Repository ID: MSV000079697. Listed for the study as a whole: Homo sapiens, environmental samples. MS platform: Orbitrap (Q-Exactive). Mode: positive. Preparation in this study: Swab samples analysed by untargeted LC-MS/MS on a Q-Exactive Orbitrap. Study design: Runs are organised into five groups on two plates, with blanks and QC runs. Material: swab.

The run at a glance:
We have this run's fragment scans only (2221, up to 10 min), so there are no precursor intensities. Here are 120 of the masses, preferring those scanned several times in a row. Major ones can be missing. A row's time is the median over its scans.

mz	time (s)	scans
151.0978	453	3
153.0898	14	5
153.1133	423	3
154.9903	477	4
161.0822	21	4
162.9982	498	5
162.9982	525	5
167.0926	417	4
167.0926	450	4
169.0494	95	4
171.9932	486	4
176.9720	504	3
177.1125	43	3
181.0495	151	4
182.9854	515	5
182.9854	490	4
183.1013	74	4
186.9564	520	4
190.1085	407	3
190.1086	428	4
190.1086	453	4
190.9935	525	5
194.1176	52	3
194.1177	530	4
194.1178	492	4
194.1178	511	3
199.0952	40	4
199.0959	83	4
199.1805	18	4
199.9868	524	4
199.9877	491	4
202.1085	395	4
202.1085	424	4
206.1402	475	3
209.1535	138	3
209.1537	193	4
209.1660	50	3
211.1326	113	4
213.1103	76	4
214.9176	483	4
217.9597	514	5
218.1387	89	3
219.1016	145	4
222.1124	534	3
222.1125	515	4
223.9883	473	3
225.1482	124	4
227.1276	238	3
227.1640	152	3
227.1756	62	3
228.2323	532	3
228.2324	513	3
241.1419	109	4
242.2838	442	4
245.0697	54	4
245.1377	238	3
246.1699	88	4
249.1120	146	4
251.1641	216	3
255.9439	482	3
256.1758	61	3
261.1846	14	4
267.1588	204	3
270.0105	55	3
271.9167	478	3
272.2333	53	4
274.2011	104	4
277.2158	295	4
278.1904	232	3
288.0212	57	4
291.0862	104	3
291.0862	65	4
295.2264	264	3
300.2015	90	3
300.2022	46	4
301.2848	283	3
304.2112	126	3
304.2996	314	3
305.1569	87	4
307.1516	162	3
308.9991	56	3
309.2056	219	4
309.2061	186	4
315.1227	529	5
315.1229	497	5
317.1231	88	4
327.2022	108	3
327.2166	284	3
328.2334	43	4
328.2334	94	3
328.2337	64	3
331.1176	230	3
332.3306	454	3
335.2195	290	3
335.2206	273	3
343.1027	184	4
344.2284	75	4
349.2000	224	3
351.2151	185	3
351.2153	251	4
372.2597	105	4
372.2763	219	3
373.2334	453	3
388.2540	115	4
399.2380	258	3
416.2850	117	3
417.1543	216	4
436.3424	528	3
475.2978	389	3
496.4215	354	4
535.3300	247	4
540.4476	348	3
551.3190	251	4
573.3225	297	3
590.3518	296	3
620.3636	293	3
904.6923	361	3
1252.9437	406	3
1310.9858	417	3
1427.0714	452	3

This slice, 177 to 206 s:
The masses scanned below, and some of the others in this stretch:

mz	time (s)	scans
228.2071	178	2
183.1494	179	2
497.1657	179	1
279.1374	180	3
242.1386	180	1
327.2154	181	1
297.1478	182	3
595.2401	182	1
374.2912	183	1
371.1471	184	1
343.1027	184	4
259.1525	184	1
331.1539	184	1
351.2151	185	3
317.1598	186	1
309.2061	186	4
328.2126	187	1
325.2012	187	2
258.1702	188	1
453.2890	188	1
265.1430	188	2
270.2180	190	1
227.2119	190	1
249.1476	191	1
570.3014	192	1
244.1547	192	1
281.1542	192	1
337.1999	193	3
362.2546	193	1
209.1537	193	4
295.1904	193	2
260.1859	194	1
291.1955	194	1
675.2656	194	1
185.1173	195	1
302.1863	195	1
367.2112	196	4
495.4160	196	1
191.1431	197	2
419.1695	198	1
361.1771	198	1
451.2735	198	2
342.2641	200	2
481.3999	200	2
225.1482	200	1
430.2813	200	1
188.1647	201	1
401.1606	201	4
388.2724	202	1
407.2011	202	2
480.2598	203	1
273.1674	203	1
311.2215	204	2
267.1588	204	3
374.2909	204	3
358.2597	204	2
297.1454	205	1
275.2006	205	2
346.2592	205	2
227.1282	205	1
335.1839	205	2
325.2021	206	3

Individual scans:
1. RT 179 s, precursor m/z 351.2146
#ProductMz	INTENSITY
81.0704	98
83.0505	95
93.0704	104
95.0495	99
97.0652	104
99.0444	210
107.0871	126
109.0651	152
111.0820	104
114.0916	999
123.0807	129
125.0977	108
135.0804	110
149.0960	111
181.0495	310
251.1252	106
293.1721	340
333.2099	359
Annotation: Low-mass fragments fit 114.0916 C6H12NO+, 109.0651 C7H9O+, 99.0444 C5H7O2+, 97.0652 C6H9O+, 95.0495 C6H7O+, 93.0704 C7H9+, 81.0704 C6H9+.

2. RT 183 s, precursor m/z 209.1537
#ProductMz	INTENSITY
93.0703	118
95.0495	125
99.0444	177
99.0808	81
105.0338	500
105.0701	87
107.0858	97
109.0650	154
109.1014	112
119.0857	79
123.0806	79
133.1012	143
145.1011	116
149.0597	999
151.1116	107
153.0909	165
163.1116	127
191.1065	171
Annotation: Likely formula C13H20O2 ([M+H]+, ion C13H21O2+). Estimated probability 0.91.
Peak assignments: 93.0703: C7H9+; 95.0495: C6H7O+; 99.0444: C5H7O2+; 99.0808: C6H11O+; 105.0338: C7H5O+; 105.0701: C8H9+; 107.0858: C8H11+; 109.0650: C7H9O+; 109.1014: C8H13+; 119.0857: C9H11+ (loss of C4H10O2); 133.1012: C10H13+ (loss of C3H8O2); 145.1011: C11H13+; 151.1116: C10H15O+ (loss of C3H6O); 153.0909: C9H13O2+ (loss of C4H8); 163.1116: C11H15O+ (loss of C2H6O)

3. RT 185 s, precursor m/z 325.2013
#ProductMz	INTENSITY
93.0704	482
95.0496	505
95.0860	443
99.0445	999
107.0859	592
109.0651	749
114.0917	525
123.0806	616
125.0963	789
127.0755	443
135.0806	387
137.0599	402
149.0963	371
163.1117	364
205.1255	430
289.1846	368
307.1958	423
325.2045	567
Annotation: Low-mass fragments fit 149.0963 C10H13O+, 127.0755 C7H11O2+, 114.0917 C6H12NO+, 109.0651 C7H9O+, 107.0859 C8H11+, 99.0445 C5H7O2+, 95.0860 C7H11+, 95.0496 C6H7O+, 93.0704 C7H9+.

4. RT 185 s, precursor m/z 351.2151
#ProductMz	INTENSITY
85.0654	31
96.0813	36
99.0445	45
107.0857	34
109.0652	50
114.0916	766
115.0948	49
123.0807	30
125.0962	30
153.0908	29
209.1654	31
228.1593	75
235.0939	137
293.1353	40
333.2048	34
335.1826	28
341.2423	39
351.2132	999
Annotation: Composition C18H32NaO5+; not identified further. A better scan would help confirm this.

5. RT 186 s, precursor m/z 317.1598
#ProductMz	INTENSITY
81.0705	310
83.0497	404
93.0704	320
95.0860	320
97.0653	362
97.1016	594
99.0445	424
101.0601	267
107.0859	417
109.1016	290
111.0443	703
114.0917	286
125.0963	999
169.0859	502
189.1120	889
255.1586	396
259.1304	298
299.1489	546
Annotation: Composition C15H25O7+; not identified further. Estimated probability 0.93.
Peak assignments: 81.0705: C6H9+; 83.0497: C5H7O+; 93.0704: C7H9+; 95.0860: C7H11+; 97.0653: C6H9O+; 97.1016: C7H13+; 99.0445: C5H7O2+; 101.0601: C5H9O2+; 107.0859: C8H11+; 109.1016: C8H13+; 111.0443: C6H7O2+; 169.0859: C9H13O3+; 189.1120: C9H17O4+; 255.1586: C14H23O4+ (loss of CH2O3); 299.1489: C15H23O6+ (loss of H2O)

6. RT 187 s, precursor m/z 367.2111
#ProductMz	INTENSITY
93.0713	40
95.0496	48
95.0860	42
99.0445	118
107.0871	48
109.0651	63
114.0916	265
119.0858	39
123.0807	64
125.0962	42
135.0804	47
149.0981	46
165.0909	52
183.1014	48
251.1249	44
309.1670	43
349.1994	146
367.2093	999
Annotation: Low-mass fragments fit 119.0858 C9H11+, 114.0916 C6H12NO+, 109.0651 C7H9O+, 99.0445 C5H7O2+, 95.0860 C7H11+, 95.0496 C6H7O+.

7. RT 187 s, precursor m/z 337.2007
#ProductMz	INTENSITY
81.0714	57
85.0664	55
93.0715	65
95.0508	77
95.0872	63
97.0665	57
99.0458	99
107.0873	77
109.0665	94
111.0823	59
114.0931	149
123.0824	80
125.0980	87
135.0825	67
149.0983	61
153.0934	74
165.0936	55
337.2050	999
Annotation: Not annotated.

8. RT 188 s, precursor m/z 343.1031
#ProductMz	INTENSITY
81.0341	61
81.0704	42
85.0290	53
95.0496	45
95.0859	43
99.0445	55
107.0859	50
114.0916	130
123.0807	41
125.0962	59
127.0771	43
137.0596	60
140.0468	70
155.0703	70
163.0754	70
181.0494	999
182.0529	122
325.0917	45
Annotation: Best ion formula, uncertain: C15H19O9+. Estimated probability 0.60.
Peak assignments: 81.0341: C5H5O+; 81.0704: C6H9+; 85.0290: C4H5O2+; 95.0496: C6H7O+; 95.0859: C7H11+; 99.0445: C5H7O2+; 107.0859: C8H11+; 137.0596: C8H9O2+; 155.0703: C8H11O3+; 163.0754: C10H11O2+; 181.0494: C9H9O4+; 325.0917: C15H17O8+ (loss of H2O)

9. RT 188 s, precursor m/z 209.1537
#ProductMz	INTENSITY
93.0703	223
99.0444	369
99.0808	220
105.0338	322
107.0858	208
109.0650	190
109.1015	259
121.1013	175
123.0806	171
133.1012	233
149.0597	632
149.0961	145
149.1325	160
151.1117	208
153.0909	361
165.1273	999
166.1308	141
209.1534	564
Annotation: Likely formula C13H20O2 ([M+H]+, ion C13H21O2+). Estimated probability 0.87.
Peak assignments: 93.0703: C7H9+; 99.0444: C5H7O2+; 99.0808: C6H11O+; 105.0338: C7H5O+; 107.0858: C8H11+; 109.0650: C7H9O+; 109.1015: C8H13+; 121.1013: C9H13+ (loss of C4H8O2); 133.1012: C10H13+ (loss of C3H8O2); 149.0961: C10H13O+ (loss of C3H8O); 149.1325: C11H17+ (loss of C2H4O2); 151.1117: C10H15O+ (loss of C3H6O); 153.0909: C9H13O2+ (loss of C4H8); 165.1273: C11H17O+ (loss of C2H4O); 209.1534: precursor

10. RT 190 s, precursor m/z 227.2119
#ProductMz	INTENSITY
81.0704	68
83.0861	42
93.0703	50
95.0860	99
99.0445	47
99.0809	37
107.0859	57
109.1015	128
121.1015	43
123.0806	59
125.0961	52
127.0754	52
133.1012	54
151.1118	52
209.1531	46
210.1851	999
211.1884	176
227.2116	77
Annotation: Composition C13H27N2O+; not identified further. Estimated probability 0.95.
Peak assignments: 81.0704: C6H9+; 83.0861: C6H11+; 93.0703: C7H9+; 95.0860: C7H11+; 107.0859: C8H11+; 109.1015: C8H13+; 121.1015: C9H13+; 210.1851: C13H24NO+ (loss of NH3); 227.2116: precursor

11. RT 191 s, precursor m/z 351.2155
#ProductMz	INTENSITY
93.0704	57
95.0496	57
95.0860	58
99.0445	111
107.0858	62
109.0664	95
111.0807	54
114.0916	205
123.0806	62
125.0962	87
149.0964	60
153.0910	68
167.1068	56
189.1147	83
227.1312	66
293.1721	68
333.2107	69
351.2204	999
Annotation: Low-mass fragments fit 149.0964 C10H13O+, 114.0916 C6H12NO+, 111.0807 C7H11O+, 107.0858 C8H11+, 99.0445 C5H7O2+, 95.0860 C7H11+, 95.0496 C6H7O+, 93.0704 C7H9+.

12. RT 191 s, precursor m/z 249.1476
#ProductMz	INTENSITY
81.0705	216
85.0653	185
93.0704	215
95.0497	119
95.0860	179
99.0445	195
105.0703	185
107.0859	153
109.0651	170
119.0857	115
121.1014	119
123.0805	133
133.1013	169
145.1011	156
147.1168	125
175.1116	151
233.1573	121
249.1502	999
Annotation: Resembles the [M+H-H2O]+ spectrum of Walleminone (C=C1CC(O)C(O)C(C)C(=O)CC2C1CC2(C)C, m/z 235.1693); the precursor differs by +O -H2. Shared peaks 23, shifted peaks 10. Ion formula C15H21O3+. Treat the relationship as a lead only.
Peak assignments: 81.0705: C6H9+; 93.0704: C7H9+; 95.0497: C6H7O+; 95.0860: C7H11+; 105.0703: C8H9+; 107.0859: C8H11+; 109.0651: C7H9O+; 119.0857: C9H11+; 121.1014: C9H13+; 133.1013: C10H13+; 145.1011: C11H13+; 147.1168: C11H15+; 175.1116: C12H15O+ (loss of C3H6O2); 249.1502: precursor

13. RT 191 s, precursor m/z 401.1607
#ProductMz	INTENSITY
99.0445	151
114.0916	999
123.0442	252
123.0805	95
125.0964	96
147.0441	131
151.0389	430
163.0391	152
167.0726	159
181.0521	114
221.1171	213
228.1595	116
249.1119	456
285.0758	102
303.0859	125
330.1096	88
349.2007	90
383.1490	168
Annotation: Best ion formula, uncertain: C22H25O7+. A better scan would help confirm this. Estimated probability 0.73.
Peak assignments: 99.0445: C5H7O2+; 123.0442: C7H7O2+; 147.0441: C9H7O2+; 151.0389: C8H7O3+; 163.0391: C9H7O3+; 221.1171: C13H17O3+; 249.1119: C14H17O4+; 285.0758: C16H13O5+; 303.0859: C16H15O6+ (loss of C6H10O); 383.1490: C22H23O6+ (loss of H2O)

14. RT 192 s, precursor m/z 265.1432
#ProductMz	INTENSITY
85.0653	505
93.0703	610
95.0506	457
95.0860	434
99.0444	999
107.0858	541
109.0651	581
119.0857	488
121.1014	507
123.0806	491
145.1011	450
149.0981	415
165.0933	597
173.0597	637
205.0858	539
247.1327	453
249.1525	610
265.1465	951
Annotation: Precursor loses H2O to 247.1327, C6H10O4 to 119.0857. Low-mass fragments fit 145.1011 C11H13+, 121.1014 C9H13+, 119.0857 C9H11+, 109.0651 C7H9O+, 107.0858 C8H11+, 99.0444 C5H7O2+, 95.0860 C7H11+, 93.0703 C7H9+, 85.0653 C5H9O+.

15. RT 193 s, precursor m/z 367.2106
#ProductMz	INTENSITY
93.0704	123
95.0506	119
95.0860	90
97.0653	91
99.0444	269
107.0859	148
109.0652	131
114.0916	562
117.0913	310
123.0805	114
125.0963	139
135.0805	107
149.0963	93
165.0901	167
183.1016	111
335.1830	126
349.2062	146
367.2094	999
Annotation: Low-mass fragments fit 149.0963 C10H13O+, 117.0913 C6H13O2+, 114.0916 C6H12NO+, 109.0652 C7H9O+, 107.0859 C8H11+, 99.0444 C5H7O2+, 97.0653 C6H9O+, 95.0860 C7H11+, 93.0704 C7H9+.

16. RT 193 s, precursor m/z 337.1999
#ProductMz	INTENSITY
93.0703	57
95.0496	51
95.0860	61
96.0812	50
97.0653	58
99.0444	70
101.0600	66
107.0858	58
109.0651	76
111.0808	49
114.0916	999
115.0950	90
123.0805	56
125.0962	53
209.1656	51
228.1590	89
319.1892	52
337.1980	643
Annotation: Low-mass fragments fit 114.0916 C6H12NO+, 109.0651 C7H9O+, 107.0858 C8H11+, 101.0600 C5H9O2+, 99.0444 C5H7O2+, 97.0653 C6H9O+, 95.0860 C7H11+, 95.0496 C6H7O+, 93.0703 C7H9+.

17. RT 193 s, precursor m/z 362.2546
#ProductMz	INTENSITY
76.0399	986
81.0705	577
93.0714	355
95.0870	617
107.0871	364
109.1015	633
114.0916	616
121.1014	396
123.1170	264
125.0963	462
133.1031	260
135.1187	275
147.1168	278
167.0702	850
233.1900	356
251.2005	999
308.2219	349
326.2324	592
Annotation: Likely formula C18H35NO6 ([M+H]+, ion C18H36NO6+). Estimated probability 0.89. Likely class: Carboxylic acids and derivatives. A better scan would help confirm this.
Peak assignments: 76.0399: C2H6NO2+; 81.0705: C6H9+; 109.1015: C8H13+; 114.0916: C6H12NO+; 121.1014: C9H13+; 123.1170: C9H15+; 147.1168: C11H15+; 167.0702: C9H11O3+; 233.1900: C16H25O+; 251.2005: C16H27O2+; 308.2219: C18H30NO3+ (loss of 3 H2O); 326.2324: C18H32NO4+ (loss of 2 H2O)
Possible structures for C18H35NO6 [M+H]+ (probability): 0.16 O=C(O)CNC(=O)CCCCCCCC(O)C(O)CCCCCCO (in silico); 0.84 none of these

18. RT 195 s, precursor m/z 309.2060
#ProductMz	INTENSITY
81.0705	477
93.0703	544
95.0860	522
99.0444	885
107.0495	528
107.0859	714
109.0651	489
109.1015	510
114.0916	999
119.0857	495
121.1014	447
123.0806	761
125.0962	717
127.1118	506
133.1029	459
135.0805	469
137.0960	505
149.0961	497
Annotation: Composition C18H29O4+; not identified further. Estimated probability 1.00.
Peak assignments: 81.0705: C6H9+; 93.0703: C7H9+; 95.0860: C7H11+; 99.0444: C5H7O2+; 107.0495: C7H7O+; 107.0859: C8H11+; 109.0651: C7H9O+; 109.1015: C8H13+; 119.0857: C9H11+; 121.1014: C9H13+; 127.1118: C8H15O+; 137.0960: C9H13O+; 149.0961: C10H13O+

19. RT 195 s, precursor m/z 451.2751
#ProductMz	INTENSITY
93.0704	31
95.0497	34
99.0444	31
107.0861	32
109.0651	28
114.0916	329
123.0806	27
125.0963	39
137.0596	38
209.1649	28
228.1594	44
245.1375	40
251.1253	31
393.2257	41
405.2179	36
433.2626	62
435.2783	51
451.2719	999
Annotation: Low-mass fragments fit 114.0916 C6H12NO+, 109.0651 C7H9O+, 107.0861 C8H11+, 99.0444 C5H7O2+, 95.0497 C6H7O+, 93.0704 C7H9+.

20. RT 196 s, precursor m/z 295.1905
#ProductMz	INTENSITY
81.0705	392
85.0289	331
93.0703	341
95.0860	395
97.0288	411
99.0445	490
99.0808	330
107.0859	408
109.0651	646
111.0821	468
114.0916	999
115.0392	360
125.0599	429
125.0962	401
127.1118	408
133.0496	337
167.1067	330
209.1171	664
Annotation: Likely formula C17H26O4 ([M+H]+, ion C17H27O4+). Estimated probability 0.90.
Peak assignments: 81.0705: C6H9+; 85.0289: C4H5O2+; 93.0703: C7H9+; 95.0860: C7H11+; 97.0288: C5H5O2+; 99.0445: C5H7O2+; 99.0808: C6H11O+; 107.0859: C8H11+; 109.0651: C7H9O+; 115.0392: C5H7O3+; 125.0599: C7H9O2+; 127.1118: C8H15O+; 133.0496: C5H9O4+; 167.1067: C10H15O2+; 209.1171: C12H17O3+ (loss of C5H10O)

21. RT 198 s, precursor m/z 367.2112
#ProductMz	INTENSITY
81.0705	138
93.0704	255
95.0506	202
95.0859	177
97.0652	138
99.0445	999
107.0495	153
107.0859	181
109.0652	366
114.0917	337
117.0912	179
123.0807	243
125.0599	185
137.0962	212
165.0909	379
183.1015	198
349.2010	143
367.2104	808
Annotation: Best ion formula, uncertain: C20H31O6+. A better scan would help confirm this. Estimated probability 0.85.
Peak assignments: 81.0705: C6H9+; 93.0704: C7H9+; 95.0859: C7H11+; 97.0652: C6H9O+; 99.0445: C5H7O2+; 107.0495: C7H7O+; 107.0859: C8H11+; 109.0652: C7H9O+; 117.0912: C6H13O2+; 125.0599: C7H9O2+; 137.0962: C9H13O+; 165.0909: C10H13O2+; 183.1015: C10H15O3+; 349.2010: C20H29O5+ (loss of H2O); 367.2104: precursor

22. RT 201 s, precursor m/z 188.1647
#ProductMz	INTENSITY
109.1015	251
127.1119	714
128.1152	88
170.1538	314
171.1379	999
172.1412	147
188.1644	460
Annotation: Composition C10H22NO2+; not identified further. Estimated probability 0.99. Likely class: Organonitrogen compounds.
Peak assignments: 109.1015: C8H13+; 127.1119: C8H15O+ (loss of C2H7NO); 170.1538: C10H20NO+ (loss of H2O); 171.1379: C10H19O2+ (loss of NH3); 188.1644: precursor

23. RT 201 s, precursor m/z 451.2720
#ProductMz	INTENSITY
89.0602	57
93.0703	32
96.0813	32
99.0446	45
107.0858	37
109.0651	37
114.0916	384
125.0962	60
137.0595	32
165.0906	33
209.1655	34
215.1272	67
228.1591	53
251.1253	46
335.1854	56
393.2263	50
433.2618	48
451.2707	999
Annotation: Precursor loses H2O to 433.2618. Low-mass fragments fit 114.0916 C6H12NO+, 109.0651 C7H9O+, 107.0858 C8H11+, 99.0446 C5H7O2+, 96.0813 C6H10N+, 93.0703 C7H9+, 89.0602 C4H9O2+.

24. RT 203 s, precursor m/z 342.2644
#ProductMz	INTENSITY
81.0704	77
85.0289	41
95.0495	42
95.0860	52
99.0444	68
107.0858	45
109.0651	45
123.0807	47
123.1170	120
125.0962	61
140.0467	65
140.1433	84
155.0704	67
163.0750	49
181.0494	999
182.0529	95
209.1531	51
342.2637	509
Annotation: Best ion formula, uncertain: C19H36NO4+. A better scan would help confirm this.

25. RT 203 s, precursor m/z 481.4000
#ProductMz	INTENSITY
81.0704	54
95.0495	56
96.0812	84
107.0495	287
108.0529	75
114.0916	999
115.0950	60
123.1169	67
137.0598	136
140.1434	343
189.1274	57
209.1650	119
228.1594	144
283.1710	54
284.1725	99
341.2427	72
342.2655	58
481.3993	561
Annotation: Likely formula C28H52N2O4 ([M+H]+, ion C28H53N2O4+). Estimated probability 0.86. Likely class: Fatty Acyls. A better scan would help confirm this.
Peak assignments: 81.0704: C6H9+; 95.0495: C6H7O+; 96.0812: C6H10N+; 107.0495: C7H7O+; 114.0916: C6H12NO+; 123.1169: C9H15+; 137.0598: C8H9O2+; 140.1434: C9H18N+; 189.1274: C13H17O+; 209.1650: C12H21N2O+; 228.1594: C12H22NO3+; 341.2427: C18H33N2O4+; 342.2655: C19H36NO4+; 481.3993: precursor
Possible structures for C28H52N2O4 [M+H]+ (probability): 0.13 Bis(2,2,6,6-tetramethyl-4-piperidyl)sebacate, CC1(C)CC(OC(=O)CCCCCCCCC(=O)OC2CC(C)(C)NC(C)(C)C2)CC(C)(C)N1; 0.03 CC1(C)CC(OC(=O)C(CCCCCCCC(=O)O)C2CC(C)(C)NC(C)(C)C2)CC(C)(C)N1; 0.03 bis(2,2,4,6-tetramethylpiperidin-4-yl) decanedioate, CC1CC(C)(OC(=O)CCCCCCCCC(=O)OC2(C)CC(C)NC(C)(C)C2)CC(C)(C)N1; 0.03 bis(2,2,6,6-tetramethylpiperidin-3-yl) decanedioate, CC1(C)CCC(OC(=O)CCCCCCCCC(=O)OC2CCC(C)(C)NC2(C)C)C(C)(C)N1; 0.78 none of these

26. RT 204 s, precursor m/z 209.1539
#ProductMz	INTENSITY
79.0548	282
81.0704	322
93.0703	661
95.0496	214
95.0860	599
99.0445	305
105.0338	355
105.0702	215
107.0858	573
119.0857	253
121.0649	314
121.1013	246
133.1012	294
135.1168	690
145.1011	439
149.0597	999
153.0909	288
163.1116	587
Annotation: Composition C13H21O2+; not identified further. Estimated probability 1.00.
Peak assignments: 79.0548: C6H7+; 81.0704: C6H9+; 93.0703: C7H9+; 95.0496: C6H7O+; 95.0860: C7H11+; 99.0445: C5H7O2+; 105.0338: C7H5O+; 105.0702: C8H9+; 107.0858: C8H11+; 119.0857: C9H11+ (loss of C4H10O2); 121.0649: C8H9O+ (loss of C5H12O); 121.1013: C9H13+ (loss of C4H8O2); 133.1012: C10H13+ (loss of C3H8O2); 135.1168: C10H15+ (loss of C3H6O2); 145.1011: C11H13+; 153.0909: C9H13O2+ (loss of C4H8); 163.1116: C11H15O+ (loss of C2H6O)

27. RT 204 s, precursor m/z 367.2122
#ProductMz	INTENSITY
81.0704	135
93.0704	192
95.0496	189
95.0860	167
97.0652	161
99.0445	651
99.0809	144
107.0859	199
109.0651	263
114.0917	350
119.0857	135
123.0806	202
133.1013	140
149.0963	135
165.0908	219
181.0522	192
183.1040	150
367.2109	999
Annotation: Composition C20H31O6+; not identified further. A better scan would help confirm this. Estimated probability 0.91.
Peak assignments: 81.0704: C6H9+; 93.0704: C7H9+; 95.0496: C6H7O+; 95.0860: C7H11+; 97.0652: C6H9O+; 99.0445: C5H7O2+; 99.0809: C6H11O+; 107.0859: C8H11+; 109.0651: C7H9O+; 119.0857: C9H11+; 133.1013: C10H13+; 149.0963: C10H13O+; 165.0908: C10H13O2+; 367.2109: precursor

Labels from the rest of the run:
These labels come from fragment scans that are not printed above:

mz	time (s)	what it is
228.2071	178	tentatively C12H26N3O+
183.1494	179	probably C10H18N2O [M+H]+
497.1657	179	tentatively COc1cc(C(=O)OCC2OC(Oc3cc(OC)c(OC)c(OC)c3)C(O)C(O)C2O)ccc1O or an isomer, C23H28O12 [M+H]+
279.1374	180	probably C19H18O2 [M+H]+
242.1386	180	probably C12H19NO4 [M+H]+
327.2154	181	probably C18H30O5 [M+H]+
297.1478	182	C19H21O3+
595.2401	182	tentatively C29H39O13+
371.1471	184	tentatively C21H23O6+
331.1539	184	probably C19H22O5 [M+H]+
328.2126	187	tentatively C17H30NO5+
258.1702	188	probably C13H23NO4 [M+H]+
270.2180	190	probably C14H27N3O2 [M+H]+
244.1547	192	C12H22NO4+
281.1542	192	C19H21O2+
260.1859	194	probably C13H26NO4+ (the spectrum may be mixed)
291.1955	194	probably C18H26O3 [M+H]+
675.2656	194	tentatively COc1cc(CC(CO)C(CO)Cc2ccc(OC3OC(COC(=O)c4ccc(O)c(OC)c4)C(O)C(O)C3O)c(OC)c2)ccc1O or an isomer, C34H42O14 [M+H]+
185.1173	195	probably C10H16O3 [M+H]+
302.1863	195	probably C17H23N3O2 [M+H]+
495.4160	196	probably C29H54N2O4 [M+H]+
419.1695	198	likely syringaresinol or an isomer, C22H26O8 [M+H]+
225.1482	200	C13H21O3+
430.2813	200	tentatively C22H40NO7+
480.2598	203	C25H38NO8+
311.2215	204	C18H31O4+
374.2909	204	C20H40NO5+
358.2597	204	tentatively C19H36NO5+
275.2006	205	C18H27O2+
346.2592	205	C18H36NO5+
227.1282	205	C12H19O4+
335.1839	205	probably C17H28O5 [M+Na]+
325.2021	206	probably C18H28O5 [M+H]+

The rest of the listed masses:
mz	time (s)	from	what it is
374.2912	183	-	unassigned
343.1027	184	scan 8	tentatively C15H19O9+
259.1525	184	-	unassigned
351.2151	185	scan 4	probably C18H32NaO5+
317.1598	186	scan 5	C15H25O7+
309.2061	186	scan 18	C18H29O4+
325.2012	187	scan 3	unassigned
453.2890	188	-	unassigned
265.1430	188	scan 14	unassigned
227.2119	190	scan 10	C13H27N2O+
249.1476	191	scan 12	C15H21O3+
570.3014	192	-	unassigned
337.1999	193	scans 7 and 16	unassigned
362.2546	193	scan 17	probably C18H35NO6 [M+H]+
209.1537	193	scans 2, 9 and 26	probably C13H20O2 [M+H]+
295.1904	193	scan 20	probably C17H26O4 [M+H]+
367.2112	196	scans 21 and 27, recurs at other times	tentatively C20H31O6+ (perhaps background, or a peak's tail)
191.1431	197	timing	probably [M+H-H2O]+ of the molecule that gives 209.1537 (C13H20O2)
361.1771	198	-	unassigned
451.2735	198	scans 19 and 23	unassigned
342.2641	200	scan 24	tentatively C19H36NO4+
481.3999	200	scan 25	probably C28H52N2O4 [M+H]+
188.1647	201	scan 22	C10H22NO2+
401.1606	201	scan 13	tentatively C22H25O7+
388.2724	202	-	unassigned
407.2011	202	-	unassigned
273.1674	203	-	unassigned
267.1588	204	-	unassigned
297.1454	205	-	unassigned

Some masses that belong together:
- At 193 s, 2 masses probably come from one molecule, C13H20O2: 209.1537 [M+H]+ and 191.1431 [M+H-H2O]+.